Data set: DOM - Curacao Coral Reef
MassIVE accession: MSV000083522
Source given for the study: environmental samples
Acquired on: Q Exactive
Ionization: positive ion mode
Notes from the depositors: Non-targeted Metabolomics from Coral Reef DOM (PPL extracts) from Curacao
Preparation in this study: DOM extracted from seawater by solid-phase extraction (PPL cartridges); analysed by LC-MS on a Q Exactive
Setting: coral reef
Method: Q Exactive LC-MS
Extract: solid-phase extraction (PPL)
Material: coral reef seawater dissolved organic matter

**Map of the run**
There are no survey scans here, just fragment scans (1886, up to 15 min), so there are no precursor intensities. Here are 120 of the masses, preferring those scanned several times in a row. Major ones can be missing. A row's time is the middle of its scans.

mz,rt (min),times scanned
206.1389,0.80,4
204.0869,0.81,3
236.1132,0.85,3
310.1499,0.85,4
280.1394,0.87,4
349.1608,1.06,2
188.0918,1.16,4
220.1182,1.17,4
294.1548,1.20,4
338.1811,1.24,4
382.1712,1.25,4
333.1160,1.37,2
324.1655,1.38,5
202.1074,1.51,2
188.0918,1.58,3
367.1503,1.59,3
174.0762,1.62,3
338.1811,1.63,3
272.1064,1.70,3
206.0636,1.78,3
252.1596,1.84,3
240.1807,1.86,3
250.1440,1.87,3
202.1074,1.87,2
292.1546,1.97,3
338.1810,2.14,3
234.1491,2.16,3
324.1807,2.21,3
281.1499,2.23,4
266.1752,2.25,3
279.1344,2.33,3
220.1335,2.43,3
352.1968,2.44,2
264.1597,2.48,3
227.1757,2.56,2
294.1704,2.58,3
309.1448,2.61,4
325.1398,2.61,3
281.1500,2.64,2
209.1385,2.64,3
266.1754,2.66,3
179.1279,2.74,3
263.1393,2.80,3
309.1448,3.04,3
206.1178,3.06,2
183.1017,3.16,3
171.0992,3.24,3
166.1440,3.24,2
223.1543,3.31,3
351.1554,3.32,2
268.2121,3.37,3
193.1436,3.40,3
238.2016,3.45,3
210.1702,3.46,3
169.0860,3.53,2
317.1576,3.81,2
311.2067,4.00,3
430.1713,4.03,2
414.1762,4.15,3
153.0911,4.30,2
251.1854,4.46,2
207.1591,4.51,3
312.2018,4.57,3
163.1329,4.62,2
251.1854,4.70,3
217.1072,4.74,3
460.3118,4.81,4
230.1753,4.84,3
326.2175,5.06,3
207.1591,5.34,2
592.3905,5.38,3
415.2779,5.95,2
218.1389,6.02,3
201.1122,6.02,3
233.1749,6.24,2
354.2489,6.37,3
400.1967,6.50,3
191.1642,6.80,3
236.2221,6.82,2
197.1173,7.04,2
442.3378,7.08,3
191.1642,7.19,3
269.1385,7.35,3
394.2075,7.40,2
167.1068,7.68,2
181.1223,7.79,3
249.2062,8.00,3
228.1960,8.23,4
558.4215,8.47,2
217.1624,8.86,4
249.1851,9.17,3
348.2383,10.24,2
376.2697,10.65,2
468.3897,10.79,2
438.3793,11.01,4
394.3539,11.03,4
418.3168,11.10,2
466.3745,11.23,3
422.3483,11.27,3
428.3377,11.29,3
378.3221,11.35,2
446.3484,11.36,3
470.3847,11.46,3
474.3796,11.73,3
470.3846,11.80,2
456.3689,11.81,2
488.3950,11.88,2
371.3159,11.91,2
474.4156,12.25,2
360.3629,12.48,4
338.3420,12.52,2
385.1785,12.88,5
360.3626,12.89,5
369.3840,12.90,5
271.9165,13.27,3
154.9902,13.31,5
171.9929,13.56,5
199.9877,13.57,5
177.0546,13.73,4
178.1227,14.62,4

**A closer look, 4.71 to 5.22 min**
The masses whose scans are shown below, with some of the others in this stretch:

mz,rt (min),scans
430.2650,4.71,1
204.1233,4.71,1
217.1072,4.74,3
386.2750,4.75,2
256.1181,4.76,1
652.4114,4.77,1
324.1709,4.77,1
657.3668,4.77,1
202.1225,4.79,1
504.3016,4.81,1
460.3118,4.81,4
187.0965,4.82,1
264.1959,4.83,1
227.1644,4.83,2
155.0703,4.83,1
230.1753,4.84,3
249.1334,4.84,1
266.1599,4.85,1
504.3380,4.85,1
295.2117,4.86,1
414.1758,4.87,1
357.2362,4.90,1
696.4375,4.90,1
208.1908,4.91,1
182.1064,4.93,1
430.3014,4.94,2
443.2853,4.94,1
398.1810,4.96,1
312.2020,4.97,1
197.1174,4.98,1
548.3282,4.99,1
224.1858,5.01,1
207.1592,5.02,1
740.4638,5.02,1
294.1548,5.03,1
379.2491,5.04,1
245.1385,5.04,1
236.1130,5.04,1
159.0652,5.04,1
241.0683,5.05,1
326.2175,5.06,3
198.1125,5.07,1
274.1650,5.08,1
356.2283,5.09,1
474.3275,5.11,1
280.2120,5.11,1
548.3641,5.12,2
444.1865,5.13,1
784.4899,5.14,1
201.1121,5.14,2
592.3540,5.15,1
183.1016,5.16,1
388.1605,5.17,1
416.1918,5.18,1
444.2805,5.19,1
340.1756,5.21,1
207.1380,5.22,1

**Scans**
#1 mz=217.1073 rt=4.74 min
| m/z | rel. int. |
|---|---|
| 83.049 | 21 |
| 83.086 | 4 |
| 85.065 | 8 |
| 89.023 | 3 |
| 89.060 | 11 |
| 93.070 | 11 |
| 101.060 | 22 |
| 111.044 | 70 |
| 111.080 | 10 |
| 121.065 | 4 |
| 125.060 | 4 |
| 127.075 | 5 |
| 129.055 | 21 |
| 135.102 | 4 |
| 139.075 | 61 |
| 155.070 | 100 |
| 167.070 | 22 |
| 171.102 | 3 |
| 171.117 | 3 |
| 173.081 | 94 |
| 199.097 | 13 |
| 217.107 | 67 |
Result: [M+H]+ of C10H16O5; best candidate, uncertain: Lactone G (AA-DEG), O=C1CCCCC(=O)OCCOCCO1. (p = 0.60).
Fragment ions:
  83.049: C5H7O+
  83.086: C6H11+
  85.065: C5H9O+
  89.060: C4H9O2+
  93.070: C7H9+
  101.060: C5H9O2+
  111.044: C6H7O2+
  111.080: C7H11O+
  125.060: C7H9O2+ (C3H8O3 lost)
  127.075: C7H11O2+ (C3H6O3 lost)
  129.055: C6H9O3+ (C4H8O2 lost)
  139.075: C8H11O2+ (C2H6O3 lost)
  155.070: C8H11O3+ (C2H6O2 lost)
  167.070: C9H11O3+
  173.081: C8H13O4+ (C2H4O lost)
  199.097: C10H15O4+ (H2O lost)
  217.107: C10H17O5+ precursor
Possible structures for C10H16O5 [M+H]+ (probability):
  0.60 Lactone G (AA-DEG), O=C1CCCCC(=O)OCCOCCO1
  0.40 none of these

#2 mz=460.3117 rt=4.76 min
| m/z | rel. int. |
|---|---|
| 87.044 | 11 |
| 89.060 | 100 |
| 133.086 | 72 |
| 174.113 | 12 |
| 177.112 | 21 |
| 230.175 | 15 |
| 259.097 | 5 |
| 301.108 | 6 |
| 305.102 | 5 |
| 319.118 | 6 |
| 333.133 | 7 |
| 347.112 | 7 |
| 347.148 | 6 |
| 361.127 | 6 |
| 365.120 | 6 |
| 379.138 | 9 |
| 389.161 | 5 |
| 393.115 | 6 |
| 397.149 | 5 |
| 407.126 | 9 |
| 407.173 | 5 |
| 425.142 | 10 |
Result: Likely formula C20H42O10 ([M+NH4]+, ion C20H46NO10+). A better scan would help confirm this. (p = 0.93).
Fragment ions:
  87.044: C4H7O2+
  89.060: C4H9O2+
  133.086: C6H13O3+
  174.113: C8H16NO3+
  177.112: C8H17O4+
  230.175: C12H24NO3+

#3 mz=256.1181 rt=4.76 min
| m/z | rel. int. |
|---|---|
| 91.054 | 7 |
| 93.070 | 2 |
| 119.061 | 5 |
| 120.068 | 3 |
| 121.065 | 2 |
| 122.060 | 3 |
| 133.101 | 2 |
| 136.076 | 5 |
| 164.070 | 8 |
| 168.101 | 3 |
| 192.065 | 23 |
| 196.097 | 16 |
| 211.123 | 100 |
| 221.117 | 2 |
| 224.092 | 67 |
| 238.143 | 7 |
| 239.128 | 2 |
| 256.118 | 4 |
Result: Likely formula C12H17NO5 ([M+H]+, ion C12H18NO5+). (p = 0.77).
Fragment ions:
  91.054: C7H7+
  136.076: C8H10NO+
  164.070: C9H10NO2+ (C3H8O3 lost)
  192.065: C10H10NO3+
  196.097: C10H14NO3+ (C2H4O2 lost)
  224.092: C11H14NO4+ (CH4O lost)
  256.118: C12H18NO5+ precursor

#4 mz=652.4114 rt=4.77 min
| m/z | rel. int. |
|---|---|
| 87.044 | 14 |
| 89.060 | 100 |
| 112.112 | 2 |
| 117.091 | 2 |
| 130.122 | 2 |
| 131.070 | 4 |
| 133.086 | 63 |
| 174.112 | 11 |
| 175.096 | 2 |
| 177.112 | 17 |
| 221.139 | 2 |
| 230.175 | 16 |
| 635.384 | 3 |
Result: C28H58O15, [M+NH4]+: HO-PEG14-OH or an isomer (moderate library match). OCCOCCOCCOCCOCCOCCOCCOCCOCCOCCOCCOCCOCCOCCO.
Fragment ions:
  87.044: C4H7O2+
  89.060: C4H9O2+
  117.091: C6H13O2+
  131.070: C6H11O3+
  133.086: C6H13O3+
  175.096: C8H15O4+
  177.112: C8H17O4+
  221.139: C10H21O5+

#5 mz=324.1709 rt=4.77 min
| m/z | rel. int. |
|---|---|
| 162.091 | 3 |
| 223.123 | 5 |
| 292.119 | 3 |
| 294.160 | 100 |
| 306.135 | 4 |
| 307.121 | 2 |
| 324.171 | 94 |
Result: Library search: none. Formula candidates: C19H22N3O2+, score 0.93. The first would be C19H21N3O2 as [M+H]+. If C19H22N3O2+: fragment formulas: 294.160 C18H20N3O+, 223.123 C15H15N2+. Losses from the precursor: CH2O to 294.160.

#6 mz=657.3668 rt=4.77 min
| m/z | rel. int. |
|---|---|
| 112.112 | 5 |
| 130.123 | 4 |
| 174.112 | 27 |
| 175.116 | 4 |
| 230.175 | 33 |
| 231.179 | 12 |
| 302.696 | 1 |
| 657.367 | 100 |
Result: Elutes with scan 4, and the two masses fit one molecule, C28H58O15, as [M+NH4]+ there and [M+Na]+ here. The ion is then C28H58NaO15+.

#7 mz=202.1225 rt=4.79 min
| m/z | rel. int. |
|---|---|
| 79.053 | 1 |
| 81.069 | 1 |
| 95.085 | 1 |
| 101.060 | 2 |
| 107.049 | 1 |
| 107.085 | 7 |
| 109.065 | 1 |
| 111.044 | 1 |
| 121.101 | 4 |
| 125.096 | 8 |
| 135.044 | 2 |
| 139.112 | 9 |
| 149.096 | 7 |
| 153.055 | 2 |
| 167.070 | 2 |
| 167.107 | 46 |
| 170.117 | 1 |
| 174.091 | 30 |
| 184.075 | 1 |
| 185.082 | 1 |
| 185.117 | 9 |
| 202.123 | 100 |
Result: Ion formula C13H16NO+; adduct and structure open.

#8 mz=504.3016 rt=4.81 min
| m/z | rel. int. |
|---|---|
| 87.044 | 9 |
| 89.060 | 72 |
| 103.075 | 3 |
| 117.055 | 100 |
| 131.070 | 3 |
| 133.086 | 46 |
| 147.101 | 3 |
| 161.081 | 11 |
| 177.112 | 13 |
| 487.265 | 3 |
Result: Likely COC(=O)COCCOCCOCCOCCOCCOCCOCCOCCOCCO (C21H42O12, [M+NH4]+). (p = 0.78). Likely class: Carboxylic acids and derivatives.
Fragment ions:
  87.044: C4H7O2+
  89.060: C4H9O2+ (piece *CCOCCO)
  117.055: C5H9O3+
  133.086: C6H13O3+ (piece *CCOCCOCCO)
  161.081: C7H13O4+
  177.112: C8H17O4+ (piece *CCOCCOCCOCCO)
Possible structures for C21H42O12 [M+NH4]+ (probability):
  0.78 COC(=O)COCCOCCOCCOCCOCCOCCOCCOCCOCCO
  0.22 none of these

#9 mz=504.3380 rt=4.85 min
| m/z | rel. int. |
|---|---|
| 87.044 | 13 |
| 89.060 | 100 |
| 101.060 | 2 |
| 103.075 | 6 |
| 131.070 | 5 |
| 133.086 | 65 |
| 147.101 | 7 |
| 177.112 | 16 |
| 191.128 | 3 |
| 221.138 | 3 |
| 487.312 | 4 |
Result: [M+NH4]+ of C22H46O11; best candidate, uncertain: CCOCCOCCOCCOCCOCCOCCOCCOCCOCCOCCO. (p = 0.62). Likely class: Organooxygen compounds.
Fragment ions:
  87.044: C4H7O2+
  89.060: C4H9O2+
  103.075: C5H11O2+
  131.070: C6H11O3+
  133.086: C6H13O3+
  147.101: C7H15O3+
  177.112: C8H17O4+
Possible structures for C22H46O11 [M+NH4]+ (probability):
  0.62 CCOCCOCCOCCOCCOCCOCCOCCOCCOCCOCCO
  0.03 OCCOCCOCCOCCOCCCCOCCOCCOCCOCCOCCO
  0.35 none of these

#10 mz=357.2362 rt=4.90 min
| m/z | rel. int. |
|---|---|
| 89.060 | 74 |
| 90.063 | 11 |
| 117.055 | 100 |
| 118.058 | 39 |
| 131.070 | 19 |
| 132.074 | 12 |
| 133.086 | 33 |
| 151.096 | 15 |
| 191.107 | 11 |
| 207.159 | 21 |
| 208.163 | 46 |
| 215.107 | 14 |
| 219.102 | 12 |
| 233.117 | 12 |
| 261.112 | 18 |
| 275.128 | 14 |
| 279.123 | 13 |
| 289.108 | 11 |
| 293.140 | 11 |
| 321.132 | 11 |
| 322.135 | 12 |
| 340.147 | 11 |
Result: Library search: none. Formula: undetermined. Small ions: 151.096 C6H15O4+, 133.086 C6H13O3+, 131.070 C6H11O3+, 117.055 C5H9O3+, 89.060 C4H9O2+. Often a marker: 133.086 (polyethylene glycol unit), 89.060 (polyethylene glycol unit); isomers are possible.

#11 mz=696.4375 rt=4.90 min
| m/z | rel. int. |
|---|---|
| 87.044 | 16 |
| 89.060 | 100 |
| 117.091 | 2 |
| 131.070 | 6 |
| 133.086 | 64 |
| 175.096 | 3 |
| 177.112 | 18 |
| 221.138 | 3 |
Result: Likely HO-PEG15-OH, OCCOCCOCCOCCOCCOCCOCCOCCOCCOCCOCCOCCOCCOCCOCCO (C30H62O16, [M+NH4]+). (p = 0.89). Likely class: Organooxygen compounds.
Fragment ions:
  87.044: C4H7O2+
  89.060: C4H9O2+ (piece *CCOCCO)
  131.070: C6H11O3+
  133.086: C6H13O3+ (piece *CCOCCOCCO)
  177.112: C8H17O4+ (piece *CCOCCOCCOCCO)
Possible structures for C30H62O16 [M+NH4]+ (probability):
  0.89 HO-PEG15-OH, OCCOCCOCCOCCOCCOCCOCCOCCOCCOCCOCCOCCOCCOCCOCCO
  0.11 none of these

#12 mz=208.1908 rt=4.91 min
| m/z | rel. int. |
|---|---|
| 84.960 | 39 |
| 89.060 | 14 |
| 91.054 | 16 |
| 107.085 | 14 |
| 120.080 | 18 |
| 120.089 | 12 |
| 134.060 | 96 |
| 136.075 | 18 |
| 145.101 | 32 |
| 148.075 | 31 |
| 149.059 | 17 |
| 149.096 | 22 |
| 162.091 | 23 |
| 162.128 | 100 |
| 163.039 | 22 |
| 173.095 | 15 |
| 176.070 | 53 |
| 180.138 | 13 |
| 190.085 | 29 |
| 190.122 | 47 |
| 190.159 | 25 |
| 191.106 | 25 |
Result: Ion formula probably C10H26NO3+. The call may need more than this one scan.

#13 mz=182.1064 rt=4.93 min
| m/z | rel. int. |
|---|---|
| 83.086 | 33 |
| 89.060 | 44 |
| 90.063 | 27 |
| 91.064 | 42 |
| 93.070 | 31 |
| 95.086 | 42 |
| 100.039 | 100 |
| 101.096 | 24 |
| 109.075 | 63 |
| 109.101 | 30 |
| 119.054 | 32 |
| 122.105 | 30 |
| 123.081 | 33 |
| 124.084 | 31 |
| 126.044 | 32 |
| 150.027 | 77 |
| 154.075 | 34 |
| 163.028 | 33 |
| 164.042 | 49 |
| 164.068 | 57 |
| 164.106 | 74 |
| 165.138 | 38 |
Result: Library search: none. Formula: undetermined. Losses from the precursor: C2H4 to 154.075, C4H8 to 126.044. Small ions: 123.081 C8H11O+, 109.101 C8H13+, 101.096 C6H13O+.

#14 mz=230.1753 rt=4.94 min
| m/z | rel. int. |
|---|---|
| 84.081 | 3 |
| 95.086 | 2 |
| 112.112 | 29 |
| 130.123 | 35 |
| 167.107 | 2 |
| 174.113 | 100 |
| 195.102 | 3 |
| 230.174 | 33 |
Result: Likely Icaridin, CCC(C)OC(=O)N1CCCCC1CCO (C12H23NO3, [M+H]+). (p = 0.81). Likely class: Piperidines.
Fragment ions:
  112.112: C7H14N+
  130.123: C7H16NO+ (piece *N1CCCCC1CCO)
  174.113: C8H16NO3+ (piece *OC(=O)N1CCCCC1CCO)
  230.174: C12H24NO3+ precursor
Possible structures for C12H23NO3 [M+H]+ (probability):
  0.81 Icaridin, CCC(C)OC(=O)N1CCCCC1CCO
  0.19 none of these

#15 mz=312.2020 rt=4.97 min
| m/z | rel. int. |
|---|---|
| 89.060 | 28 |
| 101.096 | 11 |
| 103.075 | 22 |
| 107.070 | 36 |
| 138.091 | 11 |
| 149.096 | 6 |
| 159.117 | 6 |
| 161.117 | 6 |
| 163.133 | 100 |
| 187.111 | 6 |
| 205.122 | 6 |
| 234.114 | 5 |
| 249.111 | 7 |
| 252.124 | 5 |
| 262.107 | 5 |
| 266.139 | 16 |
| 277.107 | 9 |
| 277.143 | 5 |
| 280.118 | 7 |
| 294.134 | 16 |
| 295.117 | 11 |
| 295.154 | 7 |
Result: Likely formula C13H26O7 ([M+NH4]+, ion C13H30NO7+). (p = 0.88).
Fragment ions:
  89.060: C4H9O2+
  101.096: C6H13O+
  103.075: C5H11O2+
  107.070: C4H11O3+
  149.096: C10H13O+
  159.117: C12H15+
  161.117: C8H17O3+
  163.133: C8H19O3+
Possible structures for C13H26O7 [M+NH4]+ (probability):
  0.11 CCCCOCCOCCOC1OCC(O)C(O)C1O (in silico)
  0.89 none of these

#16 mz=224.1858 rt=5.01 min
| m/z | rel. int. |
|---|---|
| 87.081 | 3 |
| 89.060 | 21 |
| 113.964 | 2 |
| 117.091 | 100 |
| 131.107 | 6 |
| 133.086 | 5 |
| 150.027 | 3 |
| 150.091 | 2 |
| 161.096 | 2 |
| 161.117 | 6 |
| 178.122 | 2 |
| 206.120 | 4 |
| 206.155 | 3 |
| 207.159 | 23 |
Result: [M+NH4]+ of C10H22O4; best candidate, uncertain: 1-ethoxy-2-[2-(2-ethoxyethoxy)ethoxy]ethane, CCOCCOCCOCCOCC. (p = 0.59). Likely class: Organooxygen compounds.
Fragment ions:
  89.060: C4H9O2+
  117.091: C6H13O2+
  131.107: C7H15O2+
  161.117: C8H17O3+
  207.159: C10H23O4+ (NH3 lost)
Possible structures for C10H22O4 [M+NH4]+ (probability):
  0.59 1-ethoxy-2-[2-(2-ethoxyethoxy)ethoxy]ethane, CCOCCOCCOCCOCC
  0.41 none of these

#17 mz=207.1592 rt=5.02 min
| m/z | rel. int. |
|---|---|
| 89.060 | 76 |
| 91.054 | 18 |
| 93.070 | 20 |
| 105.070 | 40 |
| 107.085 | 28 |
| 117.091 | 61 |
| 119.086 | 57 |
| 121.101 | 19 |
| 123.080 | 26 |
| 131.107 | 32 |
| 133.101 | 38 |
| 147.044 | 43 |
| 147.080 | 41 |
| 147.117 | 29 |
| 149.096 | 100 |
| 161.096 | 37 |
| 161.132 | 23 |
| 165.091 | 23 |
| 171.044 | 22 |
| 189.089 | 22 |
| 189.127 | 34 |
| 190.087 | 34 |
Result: Comes out with scan 16, and the two masses fit one molecule, C10H22O4, as [M+NH4]+ there and [M+H]+ here. The ion is then C10H23O4+.

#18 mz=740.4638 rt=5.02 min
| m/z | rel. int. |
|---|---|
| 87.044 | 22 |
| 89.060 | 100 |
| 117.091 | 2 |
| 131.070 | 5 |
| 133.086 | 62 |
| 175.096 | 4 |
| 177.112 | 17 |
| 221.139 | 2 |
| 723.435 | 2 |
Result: Likely HO-PEG16-OH, OCCOCCOCCOCCOCCOCCOCCOCCOCCOCCOCCOCCOCCOCCOCCOCCO (C32H66O17, [M+NH4]+). (p = 0.84). Likely class: Organooxygen compounds.
Fragment ions:
  87.044: C4H7O2+
  89.060: C4H9O2+ (piece *CCOCCO)
  131.070: C6H11O3+
  133.086: C6H13O3+ (piece *CCOCCOCCO)
  175.096: C8H15O4+
  177.112: C8H17O4+ (piece *CCOCCOCCOCCO)
Possible structures for C32H66O17 [M+NH4]+ (probability):
  0.84 HO-PEG16-OH, OCCOCCOCCOCCOCCOCCOCCOCCOCCOCCOCCOCCOCCOCCOCCOCCO
  0.16 none of these

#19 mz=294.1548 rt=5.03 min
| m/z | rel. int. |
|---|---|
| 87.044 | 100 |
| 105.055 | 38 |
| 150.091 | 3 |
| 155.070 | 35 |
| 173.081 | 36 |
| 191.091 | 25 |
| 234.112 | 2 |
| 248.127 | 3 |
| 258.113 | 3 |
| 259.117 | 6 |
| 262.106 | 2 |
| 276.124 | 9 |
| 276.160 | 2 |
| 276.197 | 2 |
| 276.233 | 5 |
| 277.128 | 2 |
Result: [M+NH4]+ of C12H20O7; best candidate, uncertain: 3R-[3R-(3R-Hydroxybutyryloxy)-butyryloxy)buteric acid, CC(O)CC(=O)OC(C)CC(=O)OC(C)CC(=O)O. (p = 0.70). Likely class: Carboxylic acids and derivatives.
Fragment ions:
  87.044: C4H7O2+
  105.055: C4H9O3+
  155.070: C8H11O3+
  173.081: C8H13O4+
  191.091: C8H15O5+
  259.117: C12H19O6+ (H2O + NH3 lost)
Possible structures for C12H20O7 [M+NH4]+ (probability):
  0.70 3R-[3R-(3R-Hydroxybutyryloxy)-butyryloxy)buteric acid, CC(O)CC(=O)OC(C)CC(=O)OC(C)CC(=O)O
  0.30 none of these

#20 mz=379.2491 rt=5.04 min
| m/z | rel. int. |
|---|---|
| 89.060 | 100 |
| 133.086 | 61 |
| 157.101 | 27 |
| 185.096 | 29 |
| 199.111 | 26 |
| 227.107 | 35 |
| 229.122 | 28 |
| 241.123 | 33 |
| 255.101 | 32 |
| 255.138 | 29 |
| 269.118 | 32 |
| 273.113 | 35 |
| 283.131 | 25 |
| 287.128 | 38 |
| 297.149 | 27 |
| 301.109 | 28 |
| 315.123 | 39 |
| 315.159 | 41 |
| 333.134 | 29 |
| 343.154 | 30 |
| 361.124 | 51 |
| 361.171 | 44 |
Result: Ion formula probably C22H35O5+. A better scan would help confirm this. Much of the strong signal is not assigned to this ion.

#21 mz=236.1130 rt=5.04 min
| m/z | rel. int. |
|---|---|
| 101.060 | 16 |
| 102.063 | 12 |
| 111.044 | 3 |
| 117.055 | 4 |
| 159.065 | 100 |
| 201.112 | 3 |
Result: Likely triacetin, CC(=O)OCC(COC(C)=O)OC(C)=O (C9H14O6, [M+NH4]+). (p = 0.73).
Fragment ions:
  101.060: C5H9O2+
  117.055: C5H9O3+
  159.065: C7H11O4+ (C2H7NO2 lost)
Possible structures for C9H14O6 [M+NH4]+ (probability):
  0.73 triacetin, CC(=O)OCC(COC(C)=O)OC(C)=O
  0.06 1,1-diacetyloxypropan-2-yl acetate, CC(=O)OC(C)C(OC(C)=O)OC(C)=O
  0.21 none of these

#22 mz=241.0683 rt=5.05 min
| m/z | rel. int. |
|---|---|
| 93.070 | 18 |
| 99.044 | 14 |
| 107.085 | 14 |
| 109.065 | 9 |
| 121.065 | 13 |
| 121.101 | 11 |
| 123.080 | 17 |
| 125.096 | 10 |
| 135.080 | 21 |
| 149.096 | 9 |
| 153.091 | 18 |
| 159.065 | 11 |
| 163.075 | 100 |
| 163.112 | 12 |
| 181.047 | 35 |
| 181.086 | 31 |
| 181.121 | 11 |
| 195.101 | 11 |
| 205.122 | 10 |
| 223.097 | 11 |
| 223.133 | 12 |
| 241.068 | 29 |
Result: Appears at about the same time as scan 21, and the two masses fit one molecule, C9H14O6, as [M+NH4]+ there and [M+Na]+ here. The ion is then C9H14NaO6+.

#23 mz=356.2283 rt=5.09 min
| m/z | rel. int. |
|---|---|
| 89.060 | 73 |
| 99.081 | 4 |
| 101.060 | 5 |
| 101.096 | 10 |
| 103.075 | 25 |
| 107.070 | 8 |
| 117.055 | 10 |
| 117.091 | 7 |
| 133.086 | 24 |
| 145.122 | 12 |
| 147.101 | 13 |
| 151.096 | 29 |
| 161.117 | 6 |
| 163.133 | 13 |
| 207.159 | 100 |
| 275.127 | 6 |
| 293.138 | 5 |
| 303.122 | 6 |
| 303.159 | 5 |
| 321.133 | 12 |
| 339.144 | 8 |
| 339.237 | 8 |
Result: Likely formula C15H30O8 ([M+NH4]+, ion C15H34NO8+). A better scan would help confirm this. (p = 0.89).
Fragment ions:
  89.060: C4H9O2+
  99.081: C6H11O+
  101.060: C5H9O2+
  101.096: C6H13O+
  103.075: C5H11O2+
  107.070: C4H11O3+
  117.055: C5H9O3+
  117.091: C6H13O2+
  133.086: C6H13O3+
  145.122: C8H17O2+
  147.101: C7H15O3+
  151.096: C6H15O4+
  161.117: C8H17O3+
  163.133: C8H19O3+
  207.159: C10H23O4+
Possible structures for C15H30O8 [M+NH4]+ (probability):
  0.15 CCOCCOCCOCCOCCOCCOCC(=O)OC
  0.85 none of these

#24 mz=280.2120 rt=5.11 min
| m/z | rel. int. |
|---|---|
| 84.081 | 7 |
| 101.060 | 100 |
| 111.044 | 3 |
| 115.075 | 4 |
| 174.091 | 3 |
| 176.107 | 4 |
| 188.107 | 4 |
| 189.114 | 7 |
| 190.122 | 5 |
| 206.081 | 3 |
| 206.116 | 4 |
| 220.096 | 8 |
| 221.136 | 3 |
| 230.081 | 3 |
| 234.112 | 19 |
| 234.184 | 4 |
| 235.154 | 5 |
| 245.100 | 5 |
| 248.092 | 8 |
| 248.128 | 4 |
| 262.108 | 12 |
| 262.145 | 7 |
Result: Ion formula probably C13H30NO5+. The call may need more than this one scan. (p = 0.71).
Fragment ions:
  84.081: C5H10N+
  101.060: C5H9O2+
  115.075: C6H11O2+
  235.154: C11H23O5+ (C2H7N lost)

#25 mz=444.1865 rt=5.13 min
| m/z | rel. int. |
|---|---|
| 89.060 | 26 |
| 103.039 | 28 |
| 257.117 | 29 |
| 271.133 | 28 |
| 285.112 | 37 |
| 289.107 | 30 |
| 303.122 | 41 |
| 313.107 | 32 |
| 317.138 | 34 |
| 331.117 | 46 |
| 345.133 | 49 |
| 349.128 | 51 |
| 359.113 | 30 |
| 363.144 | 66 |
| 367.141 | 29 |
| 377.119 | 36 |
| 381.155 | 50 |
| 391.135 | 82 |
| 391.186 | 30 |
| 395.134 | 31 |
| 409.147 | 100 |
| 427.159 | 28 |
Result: Likely formula C20H26O10 ([M+NH4]+, ion C20H30NO10+). (p = 0.97).
Fragment ions:
  89.060: C4H9O2+
  103.039: C4H7O3+
  271.133: C17H19O3+
  285.112: C17H17O4+
  303.122: C17H19O5+
  313.107: C18H17O5+
  317.138: C18H21O5+
  331.117: C18H19O6+
  345.133: C19H21O6+
  349.128: C18H21O7+
  359.113: C19H19O7+
  363.144: C19H23O7+
  381.155: C19H25O8+ (CH5NO2 lost)
  395.134: C19H23O9+
  427.159: C20H27O10+ (NH3 lost)

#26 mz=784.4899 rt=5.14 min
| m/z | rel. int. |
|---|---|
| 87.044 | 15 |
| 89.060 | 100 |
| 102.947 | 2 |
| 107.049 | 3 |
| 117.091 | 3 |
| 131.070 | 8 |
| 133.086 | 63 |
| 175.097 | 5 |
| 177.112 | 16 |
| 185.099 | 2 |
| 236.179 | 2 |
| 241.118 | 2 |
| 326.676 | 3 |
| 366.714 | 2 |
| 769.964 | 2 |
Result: Likely HO-PEG17-OH, OCCOCCOCCOCCOCCOCCOCCOCCOCCOCCOCCOCCOCCOCCOCCOCCOCCO (C34H70O18, [M+NH4]+). (p = 0.87). Likely class: Organooxygen compounds.
Fragment ions:
  87.044: C4H7O2+
  89.060: C4H9O2+ (piece *CCOCCO)
  131.070: C6H11O3+
  133.086: C6H13O3+ (piece *CCOCCOCCO)
  175.097: C8H15O4+
  177.112: C8H17O4+ (piece *CCOCCOCCOCCO)
Possible structures for C34H70O18 [M+NH4]+ (probability):
  0.87 HO-PEG17-OH, OCCOCCOCCOCCOCCOCCOCCOCCOCCOCCOCCOCCOCCOCCOCCOCCOCCO
  0.13 none of these

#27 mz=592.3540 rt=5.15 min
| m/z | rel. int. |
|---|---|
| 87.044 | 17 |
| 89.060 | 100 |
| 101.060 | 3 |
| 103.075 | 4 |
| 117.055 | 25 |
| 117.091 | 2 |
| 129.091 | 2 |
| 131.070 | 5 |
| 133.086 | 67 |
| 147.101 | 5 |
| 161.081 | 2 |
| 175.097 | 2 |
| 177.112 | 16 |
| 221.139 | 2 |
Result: Likely formula C25H50O14 ([M+NH4]+, ion C25H54NO14+). (p = 0.84). Likely class: Carboxylic acids and derivatives.
Fragment ions:
  87.044: C4H7O2+
  89.060: C4H9O2+
  117.055: C5H9O3+
  131.070: C6H11O3+
  133.086: C6H13O3+
  147.101: C7H15O3+
  177.112: C8H17O4+
Possible structures for C25H50O14 [M+NH4]+ (probability):
  0.13 O=C(O)CCOCCOCCOCCOCCOCCOCCOCCOCCOCCOCCOCCO
  0.12 O=COCCOCCOCCOCCOCCOCCOCCOCCOCCOCCOCCOCCO (in silico)
  0.09 COC(=O)COCCOCCOCCOCCOCCOCCOCCOCCOCCOCCOCCO
  0.66 none of these

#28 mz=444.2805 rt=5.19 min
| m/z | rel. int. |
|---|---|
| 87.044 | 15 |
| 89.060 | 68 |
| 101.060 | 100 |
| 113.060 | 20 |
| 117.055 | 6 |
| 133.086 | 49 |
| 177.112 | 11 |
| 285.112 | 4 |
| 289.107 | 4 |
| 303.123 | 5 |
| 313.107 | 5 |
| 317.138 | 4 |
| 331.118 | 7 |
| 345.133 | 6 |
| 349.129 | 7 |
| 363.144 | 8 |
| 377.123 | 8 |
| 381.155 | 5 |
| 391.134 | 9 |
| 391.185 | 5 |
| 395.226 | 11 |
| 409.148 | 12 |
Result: Tentatively CCOC(=O)CCOCCOCCOCCOCCOCCOCCOCCO or a related isomer (C19H38O10, [M+NH4]+). (p = 0.51).
Fragment ions:
  87.044: C4H7O2+
  89.060: C4H9O2+
  101.060: C5H9O2+
  113.060: C6H9O2+
  117.055: C5H9O3+
  133.086: C6H13O3+
  177.112: C8H17O4+
  395.226: C18H35O9+
Possible structures for C19H38O10 [M+NH4]+ (probability):
  0.22 CCOC(=O)CCOCCOCCOCCOCCOCCOCCOCCO
  0.03 COCCOCCOCCOCCOCCOCCOCCOCCC(=O)OC
  0.75 none of these

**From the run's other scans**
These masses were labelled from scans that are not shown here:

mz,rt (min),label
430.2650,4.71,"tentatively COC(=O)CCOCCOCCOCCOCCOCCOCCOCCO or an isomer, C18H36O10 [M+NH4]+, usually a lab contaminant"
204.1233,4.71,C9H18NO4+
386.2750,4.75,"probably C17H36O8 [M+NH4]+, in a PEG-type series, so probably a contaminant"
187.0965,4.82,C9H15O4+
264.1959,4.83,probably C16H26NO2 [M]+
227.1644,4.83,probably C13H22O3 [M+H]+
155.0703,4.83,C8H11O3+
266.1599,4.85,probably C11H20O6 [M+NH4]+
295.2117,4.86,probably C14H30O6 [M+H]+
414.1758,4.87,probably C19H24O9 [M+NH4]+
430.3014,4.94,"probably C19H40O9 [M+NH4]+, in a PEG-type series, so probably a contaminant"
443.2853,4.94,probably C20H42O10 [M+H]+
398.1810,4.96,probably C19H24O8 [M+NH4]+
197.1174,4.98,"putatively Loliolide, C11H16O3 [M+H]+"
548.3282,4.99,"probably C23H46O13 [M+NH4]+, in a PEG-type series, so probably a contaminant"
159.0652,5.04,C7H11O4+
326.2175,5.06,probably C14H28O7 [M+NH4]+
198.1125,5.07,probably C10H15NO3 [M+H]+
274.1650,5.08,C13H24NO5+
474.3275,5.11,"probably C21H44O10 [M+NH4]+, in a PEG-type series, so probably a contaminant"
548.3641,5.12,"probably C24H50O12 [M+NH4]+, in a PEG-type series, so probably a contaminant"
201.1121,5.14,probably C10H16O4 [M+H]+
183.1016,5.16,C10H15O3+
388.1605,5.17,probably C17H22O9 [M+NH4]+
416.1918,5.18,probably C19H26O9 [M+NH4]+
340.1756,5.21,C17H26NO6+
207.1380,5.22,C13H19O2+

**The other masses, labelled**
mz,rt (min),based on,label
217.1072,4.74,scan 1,"tentatively Lactone G (AA-DEG), C10H16O5 [M+H]+, usually a lab contaminant"
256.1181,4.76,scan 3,probably C12H17NO5 [M+H]+
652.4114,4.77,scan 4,"tentatively HO-PEG14-OH or an isomer, C28H58O15 [M+NH4]+, usually a lab contaminant"
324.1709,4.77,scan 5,not assigned
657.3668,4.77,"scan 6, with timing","probably [M+Na]+ of the molecule that gives 652.4114 (tentatively HO-PEG14-OH or an isomer), usually a lab contaminant"
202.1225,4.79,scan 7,probably C13H16NO+
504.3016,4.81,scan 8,"likely COC(=O)COCCOCCOCCOCCOCCOCCOCCOCCOCCO, C21H42O12 [M+NH4]+, usually a lab contaminant"
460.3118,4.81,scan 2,"probably C20H42O10 [M+NH4]+, in a PEG-type series, so probably a contaminant"
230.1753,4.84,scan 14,"likely Icaridin, C12H23NO3 [M+H]+"
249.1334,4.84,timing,probably [M+H]+ of the molecule that gives 266.1599 (C11H20O6)
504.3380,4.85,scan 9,"tentatively CCOCCOCCOCCOCCOCCOCCOCCOCCOCCOCCO, C22H46O11 [M+NH4]+, usually a lab contaminant"
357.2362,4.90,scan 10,not assigned
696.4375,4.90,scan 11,"likely HO-PEG15-OH, C30H62O16 [M+NH4]+, usually a lab contaminant"
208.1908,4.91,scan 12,tentatively C10H26NO3+
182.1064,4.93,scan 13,not assigned
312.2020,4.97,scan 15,"probably C13H26O7 [M+NH4]+, in a PEG-type series, so probably a contaminant"
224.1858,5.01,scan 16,"tentatively 1-ethoxy-2-[2-(2-ethoxyethoxy)ethoxy]ethane, C10H22O4 [M+NH4]+, usually a lab contaminant"
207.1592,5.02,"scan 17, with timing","probably [M+H]+ of the molecule that gives 224.1858 (tentatively 1-ethoxy-2-[2-(2-ethoxyethoxy)ethoxy]ethane), usually a lab contaminant"
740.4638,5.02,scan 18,"likely HO-PEG16-OH, C32H66O17 [M+NH4]+, usually a lab contaminant"
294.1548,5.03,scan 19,"tentatively 3R-[3R-(3R-Hydroxybutyryloxy)-butyryloxy)buteric acid, C12H20O7 [M+NH4]+"
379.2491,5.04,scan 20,tentatively C22H35O5+ (the spectrum may be mixed)
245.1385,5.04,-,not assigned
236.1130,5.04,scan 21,"likely triacetin, C9H14O6 [M+NH4]+"
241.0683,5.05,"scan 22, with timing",probably [M+Na]+ of the molecule that gives 236.1130 (likely triacetin)
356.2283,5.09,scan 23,"probably C15H30O8 [M+NH4]+, in a PEG-type series, so probably a contaminant"
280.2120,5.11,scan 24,tentatively C13H30NO5+
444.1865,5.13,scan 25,probably C20H26O10 [M+NH4]+
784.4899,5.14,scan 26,"likely HO-PEG17-OH, C34H70O18 [M+NH4]+, usually a lab contaminant"
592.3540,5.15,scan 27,"probably C25H50O14 [M+NH4]+, in a PEG-type series, so probably a contaminant"
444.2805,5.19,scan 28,"tentatively CCOC(=O)CCOCCOCCOCCOCCOCCOCCOCCO or an isomer, C19H38O10 [M+NH4]+, usually a lab contaminant"

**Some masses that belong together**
- At 4.77 min, 2 masses probably come from one molecule, tentatively HO-PEG14-OH or an isomer (C28H58O15), usually a lab contaminant: 652.4114 [M+NH4]+ and 657.3668 [M+Na]+.
- At 4.85 min, 2 masses probably come from one molecule, C11H20O6: 266.1599 [M+NH4]+ and 249.1334 [M+H]+.
- At 5.01 min, 2 masses probably come from one molecule, tentatively 1-ethoxy-2-[2-(2-ethoxyethoxy)ethoxy]ethane (C10H22O4), usually a lab contaminant: 224.1858 [M+NH4]+ and 207.1592 [M+H]+.
- At 5.04 min, 2 masses probably come from one molecule, likely triacetin (C9H14O6): 236.1130 [M+NH4]+ and 241.0683 [M+Na]+.